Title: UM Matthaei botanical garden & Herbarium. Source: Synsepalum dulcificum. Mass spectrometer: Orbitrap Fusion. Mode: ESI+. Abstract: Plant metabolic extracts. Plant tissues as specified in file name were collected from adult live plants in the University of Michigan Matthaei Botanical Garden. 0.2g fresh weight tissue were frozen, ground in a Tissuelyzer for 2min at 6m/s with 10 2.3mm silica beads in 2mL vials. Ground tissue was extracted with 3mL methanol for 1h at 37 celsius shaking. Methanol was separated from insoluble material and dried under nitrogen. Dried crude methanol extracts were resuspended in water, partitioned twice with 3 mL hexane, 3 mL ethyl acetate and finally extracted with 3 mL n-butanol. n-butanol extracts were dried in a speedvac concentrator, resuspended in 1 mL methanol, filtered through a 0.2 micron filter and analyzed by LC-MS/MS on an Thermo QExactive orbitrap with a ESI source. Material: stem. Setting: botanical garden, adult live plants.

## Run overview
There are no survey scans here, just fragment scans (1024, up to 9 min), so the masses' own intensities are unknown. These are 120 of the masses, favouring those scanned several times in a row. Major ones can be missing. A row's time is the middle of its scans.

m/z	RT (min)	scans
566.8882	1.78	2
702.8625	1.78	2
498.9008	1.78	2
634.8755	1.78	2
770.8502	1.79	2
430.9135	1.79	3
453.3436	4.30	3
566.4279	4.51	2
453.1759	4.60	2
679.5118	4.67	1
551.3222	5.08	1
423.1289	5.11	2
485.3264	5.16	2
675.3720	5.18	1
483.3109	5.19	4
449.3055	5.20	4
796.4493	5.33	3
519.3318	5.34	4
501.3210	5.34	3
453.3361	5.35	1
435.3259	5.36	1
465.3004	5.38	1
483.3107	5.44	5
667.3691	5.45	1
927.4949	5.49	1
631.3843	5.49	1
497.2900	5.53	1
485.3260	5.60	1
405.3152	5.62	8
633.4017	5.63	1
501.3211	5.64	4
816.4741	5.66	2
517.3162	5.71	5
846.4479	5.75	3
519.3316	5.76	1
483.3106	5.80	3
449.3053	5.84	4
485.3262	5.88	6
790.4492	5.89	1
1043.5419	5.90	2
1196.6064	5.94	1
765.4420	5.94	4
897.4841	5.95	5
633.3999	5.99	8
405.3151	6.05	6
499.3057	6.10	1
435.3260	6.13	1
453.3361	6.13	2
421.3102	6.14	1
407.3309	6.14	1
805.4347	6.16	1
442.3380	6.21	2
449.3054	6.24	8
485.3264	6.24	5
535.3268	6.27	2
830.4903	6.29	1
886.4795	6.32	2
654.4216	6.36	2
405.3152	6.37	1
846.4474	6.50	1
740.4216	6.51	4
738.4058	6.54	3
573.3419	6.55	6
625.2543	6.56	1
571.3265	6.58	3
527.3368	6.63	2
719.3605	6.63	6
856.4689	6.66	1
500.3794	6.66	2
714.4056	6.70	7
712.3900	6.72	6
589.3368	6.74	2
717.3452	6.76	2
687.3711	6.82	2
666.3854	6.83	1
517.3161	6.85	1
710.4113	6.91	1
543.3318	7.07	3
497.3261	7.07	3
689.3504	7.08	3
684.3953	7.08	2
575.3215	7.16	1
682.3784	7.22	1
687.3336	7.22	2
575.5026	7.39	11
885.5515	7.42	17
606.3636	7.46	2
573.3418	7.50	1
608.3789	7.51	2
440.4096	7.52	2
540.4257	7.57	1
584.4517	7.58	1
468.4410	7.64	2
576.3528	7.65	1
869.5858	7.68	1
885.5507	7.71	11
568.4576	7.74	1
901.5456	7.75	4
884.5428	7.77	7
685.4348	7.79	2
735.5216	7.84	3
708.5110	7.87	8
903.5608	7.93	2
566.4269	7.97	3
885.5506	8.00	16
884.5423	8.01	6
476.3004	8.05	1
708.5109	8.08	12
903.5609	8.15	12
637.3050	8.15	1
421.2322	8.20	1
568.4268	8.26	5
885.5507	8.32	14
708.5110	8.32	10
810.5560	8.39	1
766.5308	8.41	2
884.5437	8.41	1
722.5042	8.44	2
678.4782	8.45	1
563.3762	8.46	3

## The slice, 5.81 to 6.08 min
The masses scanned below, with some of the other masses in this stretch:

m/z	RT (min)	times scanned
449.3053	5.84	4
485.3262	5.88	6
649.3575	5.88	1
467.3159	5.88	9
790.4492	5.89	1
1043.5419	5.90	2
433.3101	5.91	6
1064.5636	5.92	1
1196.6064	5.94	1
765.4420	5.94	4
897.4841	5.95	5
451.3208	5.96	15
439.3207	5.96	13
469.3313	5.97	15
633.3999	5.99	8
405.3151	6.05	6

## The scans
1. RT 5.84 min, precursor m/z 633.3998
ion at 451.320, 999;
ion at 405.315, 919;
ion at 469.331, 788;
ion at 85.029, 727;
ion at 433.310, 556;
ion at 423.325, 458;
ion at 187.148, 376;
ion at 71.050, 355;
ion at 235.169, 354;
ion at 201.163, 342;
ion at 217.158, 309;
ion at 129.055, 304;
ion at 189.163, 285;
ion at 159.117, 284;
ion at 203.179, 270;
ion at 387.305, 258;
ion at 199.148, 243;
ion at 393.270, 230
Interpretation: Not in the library, but it fragments like 3-(Hexopyranosyloxy)-2,6,23-trihydroxyolean-12-en-28-oic acid (CC1(C)CCC2(C(=O)O)CCC3(C)C(=CCC4C5(C)CC(O)C(OC6OC(CO)C(O)C(O)C6O)C(C)(CO)C5C(O)CC43C)C2C1) offset by -34.0055 = -H2O2. Likely C36H56O9, observed as [M+H]+. The formula is firmer than the structure.
Peak formulas, by exact mass:
159.117 C12H15+
199.148 C15H19+
203.179 C15H23+
217.158 C15H21O+
235.169 C15H23O2+
405.315 C29H41O+
423.325 C29H43O2+
451.320 C30H43O3+
469.331 C30H45O4+

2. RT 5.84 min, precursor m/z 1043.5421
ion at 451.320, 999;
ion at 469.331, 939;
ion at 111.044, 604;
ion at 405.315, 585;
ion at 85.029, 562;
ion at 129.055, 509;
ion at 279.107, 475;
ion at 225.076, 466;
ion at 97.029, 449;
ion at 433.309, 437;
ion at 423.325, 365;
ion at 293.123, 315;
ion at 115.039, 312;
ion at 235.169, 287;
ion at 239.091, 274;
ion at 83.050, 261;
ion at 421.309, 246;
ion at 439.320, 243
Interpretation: Ion C52H83O21+, likely [M+H]+ of C52H82O21; structure open. Confidence 0.84. Likely class: Prenol lipids.
Peak formulas, by exact mass:
83.050 C5H7O+
85.029 C4H5O2+
97.029 C5H5O2+
111.044 C6H7O2+
115.039 C5H7O3+
129.055 C6H9O3+
225.076 C11H13O5+
235.169 C15H23O2+
239.091 C12H15O5+
279.107 C11H19O8+
293.123 C12H21O8+
405.315 C29H41O+
421.309 C29H41O2+
423.325 C29H43O2+
433.309 C30H41O2+
439.320 C29H43O3+
451.320 C30H43O3+
469.331 C30H45O4+

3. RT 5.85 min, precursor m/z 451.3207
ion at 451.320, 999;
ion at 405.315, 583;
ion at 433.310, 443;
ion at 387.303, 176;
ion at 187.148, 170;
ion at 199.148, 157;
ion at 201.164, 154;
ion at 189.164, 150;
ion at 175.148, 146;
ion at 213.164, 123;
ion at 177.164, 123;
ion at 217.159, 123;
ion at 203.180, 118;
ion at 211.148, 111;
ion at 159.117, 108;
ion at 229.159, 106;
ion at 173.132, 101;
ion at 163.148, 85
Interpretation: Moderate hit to Dysolenticin B, CC(C)=CC1C=C(C2CCC3(C)C4=CCC5C(C)(C)C(=O)CCC5(C)C4CCC23C)C(=O)O1; C30H42O3 as [M+H]+. The formula is firmer than the structure. (Lipids and lipid-like molecules / Prenol lipids).
Peak formulas, by exact mass:
159.117 C12H15+
199.148 C15H19+
203.180 C15H23+
211.148 C16H19+
213.164 C16H21+
217.159 C15H21O+
229.159 C16H21O+
387.303 C29H39+ (CH2O2 + H2O lost)
405.315 C29H41O+ (CH2O2 lost)
433.310 C30H41O2+ (H2O lost)
451.320 C30H43O3+ (precursor)

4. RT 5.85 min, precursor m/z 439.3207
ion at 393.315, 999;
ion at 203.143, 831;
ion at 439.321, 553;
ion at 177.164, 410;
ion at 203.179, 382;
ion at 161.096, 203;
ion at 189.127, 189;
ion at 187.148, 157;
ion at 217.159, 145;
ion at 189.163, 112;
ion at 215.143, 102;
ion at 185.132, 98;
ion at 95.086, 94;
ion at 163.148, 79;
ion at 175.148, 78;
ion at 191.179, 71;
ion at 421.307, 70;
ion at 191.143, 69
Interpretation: Ion formula C29H43O3+; adduct and structure open. Confidence 1.00.
Peak formulas, by exact mass:
95.086 C7H11+
161.096 C11H13O+
185.132 C14H17+
189.127 C13H17O+
191.143 C13H19O+
191.179 C14H23+
203.143 C14H19O+
203.179 C15H23+
215.143 C15H19O+
217.159 C15H21O+
393.315 C28H41O+ (CH2O2 lost)
439.321 C29H43O3+ (precursor)

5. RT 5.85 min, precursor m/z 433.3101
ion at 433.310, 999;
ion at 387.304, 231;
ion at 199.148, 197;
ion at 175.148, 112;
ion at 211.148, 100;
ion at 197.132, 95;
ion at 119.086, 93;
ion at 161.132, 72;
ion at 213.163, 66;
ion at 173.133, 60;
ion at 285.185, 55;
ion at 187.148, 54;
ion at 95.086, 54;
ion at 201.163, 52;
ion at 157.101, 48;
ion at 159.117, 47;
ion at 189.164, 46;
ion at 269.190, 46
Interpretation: Ion formula C30H41O2+; adduct and structure open. Confidence 0.99.
Peak formulas, by exact mass:
95.086 C7H11+
119.086 C9H11+
157.101 C12H13+
159.117 C12H15+
161.132 C12H17+
197.132 C15H17+
199.148 C15H19+
211.148 C16H19+
213.163 C16H21+
269.190 C19H25O+
285.185 C19H25O2+
387.304 C29H39+ (CH2O2 lost)
433.310 C30H41O2+ (precursor)

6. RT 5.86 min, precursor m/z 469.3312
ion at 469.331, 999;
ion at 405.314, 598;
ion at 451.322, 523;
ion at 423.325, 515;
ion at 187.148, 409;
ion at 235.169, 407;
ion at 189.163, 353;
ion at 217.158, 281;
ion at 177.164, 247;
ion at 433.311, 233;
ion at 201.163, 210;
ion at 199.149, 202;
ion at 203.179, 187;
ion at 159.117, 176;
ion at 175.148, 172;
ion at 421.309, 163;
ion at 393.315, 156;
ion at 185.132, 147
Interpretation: Ion formula C30H45O4+; adduct and structure open. Confidence 1.00. Likely class: Prenol lipids.
Peak formulas, by exact mass:
159.117 C12H15+
185.132 C14H17+
199.149 C15H19+
203.179 C15H23+
217.158 C15H21O+
235.169 C15H23O2+
393.315 C28H41O+ (C2H4O3 lost)
405.314 C29H41O+ (CH2O2 + H2O lost)
421.309 C29H41O2+ (CH4O2 lost)
423.325 C29H43O2+ (CH2O2 lost)
433.311 C30H41O2+ (2 H2O lost)
451.322 C30H43O3+ (H2O lost)
469.331 C30H45O4+ (precursor)

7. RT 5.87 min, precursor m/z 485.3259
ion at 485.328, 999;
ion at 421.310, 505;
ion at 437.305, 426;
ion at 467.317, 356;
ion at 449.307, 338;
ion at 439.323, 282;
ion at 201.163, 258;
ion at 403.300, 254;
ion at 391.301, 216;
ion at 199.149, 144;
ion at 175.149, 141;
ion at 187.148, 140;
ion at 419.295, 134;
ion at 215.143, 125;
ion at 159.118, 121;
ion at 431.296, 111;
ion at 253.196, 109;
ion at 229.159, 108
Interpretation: Ion formula C30H45O5+; adduct and structure open. Confidence 1.00.
Peak formulas, by exact mass:
159.118 C12H15+
199.149 C15H19+
215.143 C15H19O+
229.159 C16H21O+
253.196 C19H25+
391.301 C28H39O+ (C2H6O4 lost)
403.300 C29H39O+
419.295 C29H39O2+
421.310 C29H41O2+ (CH2O2 + H2O lost)
431.296 C30H39O2+ (3 H2O lost)
437.305 C29H41O3+ (CH4O2 lost)
439.323 C29H43O3+ (CH2O2 lost)
449.307 C30H41O3+ (2 H2O lost)
467.317 C30H43O4+ (H2O lost)
485.328 C30H45O5+ (precursor)

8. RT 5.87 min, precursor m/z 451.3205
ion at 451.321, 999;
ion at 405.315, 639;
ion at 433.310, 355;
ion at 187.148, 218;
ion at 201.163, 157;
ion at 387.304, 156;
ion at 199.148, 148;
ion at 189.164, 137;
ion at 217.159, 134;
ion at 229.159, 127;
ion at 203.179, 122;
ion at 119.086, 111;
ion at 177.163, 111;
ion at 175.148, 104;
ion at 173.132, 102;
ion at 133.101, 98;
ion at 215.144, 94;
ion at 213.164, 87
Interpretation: Level 2: Dysolenticin B | C30H42O3 | [M+H]+ | CC(C)=CC1C=C(C2CCC3(C)C4=CCC5C(C)(C)C(=O)CCC5(C)C4CCC23C)C(=O)O1. Class: Prenol lipids.
Peak formulas, by exact mass:
119.086 C9H11+
133.101 C10H13+
199.148 C15H19+
203.179 C15H23+
213.164 C16H21+
217.159 C15H21O+
229.159 C16H21O+
387.304 C29H39+ (CH2O2 + H2O lost)
405.315 C29H41O+ (CH2O2 lost)
433.310 C30H41O2+ (H2O lost)
451.321 C30H43O3+ (precursor)

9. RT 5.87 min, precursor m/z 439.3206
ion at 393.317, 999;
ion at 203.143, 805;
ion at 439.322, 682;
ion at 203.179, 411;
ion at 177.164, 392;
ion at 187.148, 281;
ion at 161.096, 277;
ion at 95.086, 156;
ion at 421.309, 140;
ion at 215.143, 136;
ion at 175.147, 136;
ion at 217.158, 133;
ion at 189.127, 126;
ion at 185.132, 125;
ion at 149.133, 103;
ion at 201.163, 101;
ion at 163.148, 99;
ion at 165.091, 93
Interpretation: Ion formula C29H43O3+; adduct and structure open. Confidence 1.00.
Peak formulas, by exact mass:
95.086 C7H11+
149.133 C11H17+
161.096 C11H13O+
165.091 C10H13O2+
185.132 C14H17+
189.127 C13H17O+
203.143 C14H19O+
203.179 C15H23+
215.143 C15H19O+
217.158 C15H21O+
393.317 C28H41O+ (CH2O2 lost)
421.309 C29H41O2+ (H2O lost)
439.322 C29H43O3+ (precursor)

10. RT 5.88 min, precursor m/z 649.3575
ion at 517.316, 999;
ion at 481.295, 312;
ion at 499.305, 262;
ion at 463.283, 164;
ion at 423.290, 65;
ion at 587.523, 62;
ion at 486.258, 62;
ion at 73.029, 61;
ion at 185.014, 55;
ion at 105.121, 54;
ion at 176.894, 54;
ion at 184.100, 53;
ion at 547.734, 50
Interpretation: Tentative composition C35H53O11+. Confidence 0.86.
Peak formulas, by exact mass:
73.029 C3H5O2+
423.290 C28H39O3+
481.295 C30H41O5+
499.305 C30H43O6+
517.316 C30H45O7+

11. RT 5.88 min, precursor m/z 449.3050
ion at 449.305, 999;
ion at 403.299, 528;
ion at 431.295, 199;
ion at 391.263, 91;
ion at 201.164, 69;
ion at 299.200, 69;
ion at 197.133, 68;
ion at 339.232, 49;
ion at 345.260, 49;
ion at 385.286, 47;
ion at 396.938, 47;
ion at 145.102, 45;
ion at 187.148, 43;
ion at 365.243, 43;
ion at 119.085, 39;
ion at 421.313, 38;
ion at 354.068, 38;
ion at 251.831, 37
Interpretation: Ion formula C30H41O3+; adduct and structure open. Confidence 0.93. Likely class: Prenol lipids.
Peak formulas, by exact mass:
119.085 C9H11+
145.102 C11H13+
197.133 C15H17+
299.200 C20H27O2+
339.232 C23H31O2+
391.263 C27H35O2+ (C3H6O lost)
403.299 C29H39O+ (CH2O2 lost)
421.313 C29H41O2+ (CO lost)
431.295 C30H39O2+ (H2O lost)
449.305 C30H41O3+ (precursor)

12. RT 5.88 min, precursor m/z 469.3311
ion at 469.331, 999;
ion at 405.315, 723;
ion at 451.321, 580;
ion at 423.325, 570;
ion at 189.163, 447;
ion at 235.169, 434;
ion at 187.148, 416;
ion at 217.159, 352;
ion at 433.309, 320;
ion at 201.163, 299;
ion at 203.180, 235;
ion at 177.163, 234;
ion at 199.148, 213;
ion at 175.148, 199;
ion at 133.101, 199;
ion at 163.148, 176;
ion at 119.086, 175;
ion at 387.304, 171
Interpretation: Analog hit: Dysolenticin B | CC(C)=CC1C=C(C2CCC3(C)C4=CCC5C(C)(C)C(=O)CCC5(C)C4CCC23C)C(=O)O1 | [M+H]+ | delta +18.0106 | +H2O. Ion formula C30H45O4+. The formula is firmer than the structure.
Peak formulas, by exact mass:
119.086 C9H11+
133.101 C10H13+
199.148 C15H19+
203.180 C15H23+
217.159 C15H21O+
235.169 C15H23O2+
387.304 C29H39+
405.315 C29H41O+ (CH2O2 + H2O lost)
423.325 C29H43O2+ (CH2O2 lost)
433.309 C30H41O2+ (2 H2O lost)
451.321 C30H43O3+ (H2O lost)
469.331 C30H45O4+ (precursor)

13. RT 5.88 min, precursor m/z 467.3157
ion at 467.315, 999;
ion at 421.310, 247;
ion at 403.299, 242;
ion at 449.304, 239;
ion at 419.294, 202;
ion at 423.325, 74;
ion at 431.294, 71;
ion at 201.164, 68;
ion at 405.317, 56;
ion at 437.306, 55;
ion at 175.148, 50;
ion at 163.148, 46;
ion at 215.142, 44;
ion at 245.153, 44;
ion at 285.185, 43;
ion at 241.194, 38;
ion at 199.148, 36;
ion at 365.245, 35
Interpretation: Ion formula C30H43O4+; adduct and structure open. Confidence 1.00.
Peak formulas, by exact mass:
199.148 C15H19+
215.142 C15H19O+
241.194 C18H25+
245.153 C16H21O2+
285.185 C19H25O2+
403.299 C29H39O+ (CH2O2 + H2O lost)
405.317 C29H41O+ (CH2O3 lost)
419.294 C29H39O2+ (CH4O2 lost)
421.310 C29H41O2+ (CH2O2 lost)
423.325 C29H43O2+ (CO2 lost)
431.294 C30H39O2+ (2 H2O lost)
437.306 C29H41O3+ (CH2O lost)
449.304 C30H41O3+ (H2O lost)
467.315 C30H43O4+ (precursor)

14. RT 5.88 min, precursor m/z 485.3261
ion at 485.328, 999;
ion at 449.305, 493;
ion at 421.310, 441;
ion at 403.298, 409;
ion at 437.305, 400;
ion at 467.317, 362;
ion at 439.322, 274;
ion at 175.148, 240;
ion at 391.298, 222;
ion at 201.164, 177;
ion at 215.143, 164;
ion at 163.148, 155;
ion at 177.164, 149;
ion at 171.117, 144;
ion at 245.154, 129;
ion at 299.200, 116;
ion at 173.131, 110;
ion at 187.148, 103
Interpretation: Ion formula C30H45O5+; adduct and structure open. Confidence 1.00.
Peak formulas, by exact mass:
171.117 C13H15+
215.143 C15H19O+
245.154 C16H21O2+
299.200 C20H27O2+
391.298 C28H39O+ (C2H6O4 lost)
403.298 C29H39O+
421.310 C29H41O2+ (CH2O2 + H2O lost)
437.305 C29H41O3+ (CH4O2 lost)
439.322 C29H43O3+ (CH2O2 lost)
449.305 C30H41O3+ (2 H2O lost)
467.317 C30H43O4+ (H2O lost)
485.328 C30H45O5+ (precursor)

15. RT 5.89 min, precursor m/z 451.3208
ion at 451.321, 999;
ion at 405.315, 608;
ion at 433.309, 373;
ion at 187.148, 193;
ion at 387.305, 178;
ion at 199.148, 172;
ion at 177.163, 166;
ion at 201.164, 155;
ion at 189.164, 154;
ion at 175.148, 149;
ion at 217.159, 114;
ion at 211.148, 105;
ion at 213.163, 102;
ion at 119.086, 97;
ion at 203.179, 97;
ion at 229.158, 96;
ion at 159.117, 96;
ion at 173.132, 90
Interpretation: [M+H]+ of C30H42O3. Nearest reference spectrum Dysolenticin B, CC(C)=CC1C=C(C2CCC3(C)C4=CCC5C(C)(C)C(=O)CCC5(C)C4CCC23C)C(=O)O1; the fit is partial, so an isomer is as likely. (Lipids and lipid-like molecules > Prenol lipids).
Peak formulas, by exact mass:
119.086 C9H11+
159.117 C12H15+
199.148 C15H19+
203.179 C15H23+
211.148 C16H19+
213.163 C16H21+
217.159 C15H21O+
229.158 C16H21O+
387.305 C29H39+ (CH2O2 + H2O lost)
405.315 C29H41O+ (CH2O2 lost)
433.309 C30H41O2+ (H2O lost)
451.321 C30H43O3+ (precursor)

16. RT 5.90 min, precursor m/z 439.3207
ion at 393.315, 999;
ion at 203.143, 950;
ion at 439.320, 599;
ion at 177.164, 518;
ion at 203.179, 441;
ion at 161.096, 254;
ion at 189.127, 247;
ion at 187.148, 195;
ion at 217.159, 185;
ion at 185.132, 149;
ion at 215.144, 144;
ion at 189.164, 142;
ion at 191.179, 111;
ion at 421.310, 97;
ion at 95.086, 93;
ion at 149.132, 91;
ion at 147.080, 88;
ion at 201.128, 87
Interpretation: Ion formula C29H43O3+; adduct and structure open. Confidence 1.00.
Peak formulas, by exact mass:
95.086 C7H11+
147.080 C10H11O+
149.132 C11H17+
161.096 C11H13O+
185.132 C14H17+
189.127 C13H17O+
191.179 C14H23+
201.128 C14H17O+
203.143 C14H19O+
203.179 C15H23+
215.144 C15H19O+
217.159 C15H21O+
393.315 C28H41O+ (CH2O2 lost)
421.310 C29H41O2+ (H2O lost)
439.320 C29H43O3+ (precursor)

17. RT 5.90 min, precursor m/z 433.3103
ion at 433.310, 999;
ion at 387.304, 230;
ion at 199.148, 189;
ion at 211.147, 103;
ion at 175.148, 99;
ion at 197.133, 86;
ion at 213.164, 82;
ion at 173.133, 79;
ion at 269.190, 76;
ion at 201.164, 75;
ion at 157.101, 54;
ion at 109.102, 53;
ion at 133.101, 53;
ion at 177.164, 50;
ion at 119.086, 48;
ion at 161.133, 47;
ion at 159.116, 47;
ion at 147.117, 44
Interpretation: Ion formula C30H41O2+; adduct and structure open. Confidence 0.99.
Peak formulas, by exact mass:
109.102 C8H13+
119.086 C9H11+
133.101 C10H13+
147.117 C11H15+
157.101 C12H13+
159.116 C12H15+
161.133 C12H17+
197.133 C15H17+
199.148 C15H19+
211.147 C16H19+
213.164 C16H21+
269.190 C19H25O+
387.304 C29H39+ (CH2O2 lost)
433.310 C30H41O2+ (precursor)

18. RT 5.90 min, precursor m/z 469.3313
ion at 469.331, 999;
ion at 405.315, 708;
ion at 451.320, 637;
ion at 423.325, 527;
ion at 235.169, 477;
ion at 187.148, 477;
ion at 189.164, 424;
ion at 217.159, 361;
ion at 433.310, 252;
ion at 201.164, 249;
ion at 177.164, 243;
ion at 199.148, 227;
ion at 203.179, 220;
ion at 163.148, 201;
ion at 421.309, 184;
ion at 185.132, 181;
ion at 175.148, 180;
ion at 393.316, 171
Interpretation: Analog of Dysolenticin B (CC(C)=CC1C=C(C2CCC3(C)C4=CCC5C(C)(C)C(=O)CCC5(C)C4CCC23C)C(=O)O1); mass difference +18.0106, +H2O. Ion formula C30H45O4+. The link is tentative.
Peak formulas, by exact mass:
185.132 C14H17+
199.148 C15H19+
203.179 C15H23+
217.159 C15H21O+
235.169 C15H23O2+
405.315 C29H41O+ (CH2O2 + H2O lost)
423.325 C29H43O2+ (CH2O2 lost)
433.310 C30H41O2+ (2 H2O lost)
451.320 C30H43O3+ (H2O lost)
469.331 C30H45O4+ (precursor)

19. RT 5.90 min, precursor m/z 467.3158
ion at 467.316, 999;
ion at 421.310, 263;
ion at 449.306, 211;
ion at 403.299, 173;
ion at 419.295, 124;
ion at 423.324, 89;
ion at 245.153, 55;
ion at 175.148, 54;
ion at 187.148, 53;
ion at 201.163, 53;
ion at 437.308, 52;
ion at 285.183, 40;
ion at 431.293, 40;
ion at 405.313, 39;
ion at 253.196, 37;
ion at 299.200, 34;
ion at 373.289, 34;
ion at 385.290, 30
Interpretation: Ion formula C30H43O4+; adduct and structure open. Confidence 1.00.
Peak formulas, by exact mass:
245.153 C16H21O2+
253.196 C19H25+
299.200 C20H27O2+
373.289 C28H37+ (C2H6O4 lost)
385.290 C29H37+
403.299 C29H39O+ (CH2O2 + H2O lost)
419.295 C29H39O2+ (CH4O2 lost)
421.310 C29H41O2+ (CH2O2 lost)
423.324 C29H43O2+ (CO2 lost)
431.293 C30H39O2+ (2 H2O lost)
437.308 C29H41O3+ (CH2O lost)
449.306 C30H41O3+ (H2O lost)
467.316 C30H43O4+ (precursor)

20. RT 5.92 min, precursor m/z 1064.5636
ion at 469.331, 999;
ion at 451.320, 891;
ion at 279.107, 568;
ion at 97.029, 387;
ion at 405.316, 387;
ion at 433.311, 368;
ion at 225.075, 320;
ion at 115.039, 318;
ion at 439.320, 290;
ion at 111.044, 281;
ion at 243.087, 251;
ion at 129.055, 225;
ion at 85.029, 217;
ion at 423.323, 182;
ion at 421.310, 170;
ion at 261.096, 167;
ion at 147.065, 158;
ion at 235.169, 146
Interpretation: Ion C51H86NO22+, likely [M+NH4]+ of C51H82O22; structure open. Confidence 0.92. Likely class: Prenol lipids.
Peak formulas, by exact mass:
85.029 C4H5O2+
97.029 C5H5O2+
111.044 C6H7O2+
115.039 C5H7O3+
129.055 C6H9O3+
147.065 C6H11O4+
225.075 C11H13O5+
235.169 C15H23O2+
243.087 C11H15O6+
261.096 C11H17O7+
279.107 C11H19O8+
405.316 C29H41O+
421.310 C29H41O2+
433.311 C30H41O2+
439.320 C29H43O3+
451.320 C30H43O3+
469.331 C30H45O4+

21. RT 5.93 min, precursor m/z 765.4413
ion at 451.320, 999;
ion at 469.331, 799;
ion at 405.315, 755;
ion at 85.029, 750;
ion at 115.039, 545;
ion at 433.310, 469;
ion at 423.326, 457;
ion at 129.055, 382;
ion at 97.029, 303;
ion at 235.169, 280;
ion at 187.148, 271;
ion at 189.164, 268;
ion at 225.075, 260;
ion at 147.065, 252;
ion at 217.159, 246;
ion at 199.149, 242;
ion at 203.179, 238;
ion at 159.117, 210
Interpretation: Ion C41H65O13+, likely [M+H]+ of C41H64O13; structure open. Confidence 0.83. Likely class: Prenol lipids.
Peak formulas, by exact mass:
85.029 C4H5O2+
97.029 C5H5O2+
115.039 C5H7O3+
129.055 C6H9O3+
147.065 C6H11O4+
159.117 C12H15+
199.149 C15H19+
203.179 C15H23+
217.159 C15H21O+
225.075 C11H13O5+
235.169 C15H23O2+
405.315 C29H41O+
423.326 C29H43O2+
433.310 C30H41O2+
451.320 C30H43O3+
469.331 C30H45O4+
Structure candidates for C41H64O13 [M+H]+, most likely first:
CC1OC(OC2C(OC3CCC4(C)C(CCC5(C)C4CC(=O)C46OC(=O)C7(CCC(C)(C)CC74)CCC56C)C3(C)CO)OCC(O)C2O)C(O)C(O)C1O (0.26)
other (0.74)

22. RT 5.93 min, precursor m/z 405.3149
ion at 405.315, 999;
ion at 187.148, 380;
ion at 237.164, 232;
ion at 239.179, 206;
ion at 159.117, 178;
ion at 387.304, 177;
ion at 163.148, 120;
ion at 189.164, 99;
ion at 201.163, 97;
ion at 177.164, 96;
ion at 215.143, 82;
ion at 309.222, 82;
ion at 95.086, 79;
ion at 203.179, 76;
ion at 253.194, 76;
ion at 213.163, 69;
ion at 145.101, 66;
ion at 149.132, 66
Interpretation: Ion formula C29H41O+; adduct and structure open. Confidence 0.92.
Peak formulas, by exact mass:
95.086 C7H11+
145.101 C11H13+
149.132 C11H17+
159.117 C12H15+
203.179 C15H23+
213.163 C16H21+
215.143 C15H19O+
237.164 C18H21+
239.179 C18H23+
253.194 C19H25+
309.222 C22H29O+ (C7H12 lost)
387.304 C29H39+ (H2O lost)
405.315 C29H41O+ (precursor)

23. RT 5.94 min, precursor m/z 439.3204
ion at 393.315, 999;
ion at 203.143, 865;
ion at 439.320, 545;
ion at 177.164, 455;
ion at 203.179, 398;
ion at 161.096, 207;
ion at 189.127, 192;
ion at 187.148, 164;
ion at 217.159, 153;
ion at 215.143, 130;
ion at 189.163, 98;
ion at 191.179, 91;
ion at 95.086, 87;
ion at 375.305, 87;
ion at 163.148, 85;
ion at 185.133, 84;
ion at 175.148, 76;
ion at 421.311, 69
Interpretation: Ion formula C29H43O3+; adduct and structure open. Confidence 1.00.
Peak formulas, by exact mass:
95.086 C7H11+
161.096 C11H13O+
185.133 C14H17+
189.127 C13H17O+
191.179 C14H23+
203.143 C14H19O+
203.179 C15H23+
215.143 C15H19O+
217.159 C15H21O+
375.305 C28H39+ (CH2O2 + H2O lost)
393.315 C28H41O+ (CH2O2 lost)
421.311 C29H41O2+ (H2O lost)
439.320 C29H43O3+ (precursor)

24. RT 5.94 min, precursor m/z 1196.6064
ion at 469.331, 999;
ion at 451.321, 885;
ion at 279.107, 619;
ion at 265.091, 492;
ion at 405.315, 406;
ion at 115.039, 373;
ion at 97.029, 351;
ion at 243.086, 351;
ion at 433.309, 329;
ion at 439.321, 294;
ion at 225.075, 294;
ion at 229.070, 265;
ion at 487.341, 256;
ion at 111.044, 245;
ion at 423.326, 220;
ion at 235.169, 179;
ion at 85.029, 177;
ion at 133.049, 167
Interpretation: Ion C56H94NO26+, likely [M+NH4]+ of C56H90O26; structure open. Confidence 0.81.
Peak formulas, by exact mass:
85.029 C4H5O2+
97.029 C5H5O2+
111.044 C6H7O2+
115.039 C5H7O3+
133.049 C5H9O4+
225.075 C11H13O5+
229.070 C10H13O6+
235.169 C15H23O2+
243.086 C11H15O6+
265.091 C10H17O8+
279.107 C11H19O8+
405.315 C29H41O+
423.326 C29H43O2+
433.309 C30H41O2+
439.321 C29H43O3+
451.321 C30H43O3+
469.331 C30H45O4+
487.341 C30H47O5+

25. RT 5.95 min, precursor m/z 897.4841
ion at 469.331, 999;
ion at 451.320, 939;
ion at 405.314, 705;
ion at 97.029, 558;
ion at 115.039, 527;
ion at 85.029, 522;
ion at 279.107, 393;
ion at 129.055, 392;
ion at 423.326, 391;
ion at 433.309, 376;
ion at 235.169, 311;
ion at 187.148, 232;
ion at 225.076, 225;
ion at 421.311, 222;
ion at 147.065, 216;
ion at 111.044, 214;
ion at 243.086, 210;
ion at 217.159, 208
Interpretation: Ion C46H73O17+, likely [M+H]+ of C46H72O17; structure open. Confidence 0.80.
Peak formulas, by exact mass:
85.029 C4H5O2+
97.029 C5H5O2+
111.044 C6H7O2+
115.039 C5H7O3+
129.055 C6H9O3+
147.065 C6H11O4+
217.159 C15H21O+
225.076 C11H13O5+
235.169 C15H23O2+
243.086 C11H15O6+
279.107 C11H19O8+
405.314 C29H41O+
421.311 C29H41O2+
423.326 C29H43O2+
433.309 C30H41O2+
451.320 C30H43O3+
469.331 C30H45O4+

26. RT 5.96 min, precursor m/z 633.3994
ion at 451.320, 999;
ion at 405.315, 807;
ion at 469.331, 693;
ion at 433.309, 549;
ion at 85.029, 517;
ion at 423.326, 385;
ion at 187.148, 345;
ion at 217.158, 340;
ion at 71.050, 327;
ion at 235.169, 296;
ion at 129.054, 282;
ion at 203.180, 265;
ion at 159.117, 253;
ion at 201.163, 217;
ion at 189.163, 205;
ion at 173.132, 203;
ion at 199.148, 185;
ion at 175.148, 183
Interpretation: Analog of 3-(Hexopyranosyloxy)-2,6,23-trihydroxyolean-12-en-28-oic acid (CC1(C)CCC2(C(=O)O)CCC3(C)C(=CCC4C5(C)CC(O)C(OC6OC(CO)C(O)C(O)C6O)C(C)(CO)C5C(O)CC43C)C2C1); mass difference -34.0055, -H2O2. Formula C36H56O9, [M+H]+. The scaffold is a hypothesis.
Peak formulas, by exact mass:
159.117 C12H15+
199.148 C15H19+
203.180 C15H23+
217.158 C15H21O+
235.169 C15H23O2+
405.315 C29H41O+
423.326 C29H43O2+
451.320 C30H43O3+
469.331 C30H45O4+

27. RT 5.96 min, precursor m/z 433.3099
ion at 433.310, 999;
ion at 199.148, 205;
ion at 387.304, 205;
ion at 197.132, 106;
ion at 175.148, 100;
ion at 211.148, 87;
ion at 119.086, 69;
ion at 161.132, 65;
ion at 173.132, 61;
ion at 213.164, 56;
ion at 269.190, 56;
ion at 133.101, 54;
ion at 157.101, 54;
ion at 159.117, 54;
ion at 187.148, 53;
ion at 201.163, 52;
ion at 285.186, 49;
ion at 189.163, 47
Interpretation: Ion formula C30H41O2+; adduct and structure open. Confidence 0.99.
Peak formulas, by exact mass:
119.086 C9H11+
133.101 C10H13+
157.101 C12H13+
159.117 C12H15+
161.132 C12H17+
197.132 C15H17+
199.148 C15H19+
211.148 C16H19+
213.164 C16H21+
269.190 C19H25O+
285.186 C19H25O2+
387.304 C29H39+ (CH2O2 lost)
433.310 C30H41O2+ (precursor)

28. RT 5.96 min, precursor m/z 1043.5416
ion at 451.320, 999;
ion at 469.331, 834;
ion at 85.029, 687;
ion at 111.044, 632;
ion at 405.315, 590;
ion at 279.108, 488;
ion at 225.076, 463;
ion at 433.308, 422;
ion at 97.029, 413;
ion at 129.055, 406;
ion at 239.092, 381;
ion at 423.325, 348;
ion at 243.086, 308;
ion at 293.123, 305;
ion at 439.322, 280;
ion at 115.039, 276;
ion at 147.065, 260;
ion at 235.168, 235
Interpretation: Ion C52H83O21+, likely [M+H]+ of C52H82O21; structure open. Confidence 0.84. Likely class: Prenol lipids.
Peak formulas, by exact mass:
85.029 C4H5O2+
97.029 C5H5O2+
111.044 C6H7O2+
115.039 C5H7O3+
129.055 C6H9O3+
147.065 C6H11O4+
225.076 C11H13O5+
239.092 C12H15O5+
243.086 C11H15O6+
279.108 C11H19O8+
293.123 C12H21O8+
405.315 C29H41O+
423.325 C29H43O2+
439.322 C29H43O3+
451.320 C30H43O3+
469.331 C30H45O4+

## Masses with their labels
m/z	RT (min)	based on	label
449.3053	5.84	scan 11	C30H41O3+
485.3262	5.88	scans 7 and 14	C30H45O5+
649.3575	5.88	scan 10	tentatively C35H53O11+
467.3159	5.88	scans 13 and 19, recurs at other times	C30H43O4+ (perhaps background, or a peak's tail)
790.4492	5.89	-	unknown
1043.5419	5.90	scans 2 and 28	probably C52H82O21 [M+H]+
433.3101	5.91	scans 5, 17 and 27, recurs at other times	C30H41O2+ (perhaps background, or a peak's tail)
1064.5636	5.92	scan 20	probably C51H82O22 [M+NH4]+
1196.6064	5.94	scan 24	probably C56H90O26 [M+NH4]+
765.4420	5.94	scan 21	probably C41H64O13 [M+H]+
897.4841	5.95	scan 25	probably C46H72O17 [M+H]+
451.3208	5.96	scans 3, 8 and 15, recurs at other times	putatively Dysolenticin B, C30H42O3 [M+H]+ (perhaps background, or a peak's tail)
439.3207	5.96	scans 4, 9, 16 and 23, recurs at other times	C29H43O3+ (perhaps background, or a peak's tail)
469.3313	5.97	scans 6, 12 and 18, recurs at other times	C30H45O4+ (perhaps background, or a peak's tail)
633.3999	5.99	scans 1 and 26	probably C36H56O9 [M+H]+
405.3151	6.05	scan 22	C29H41O+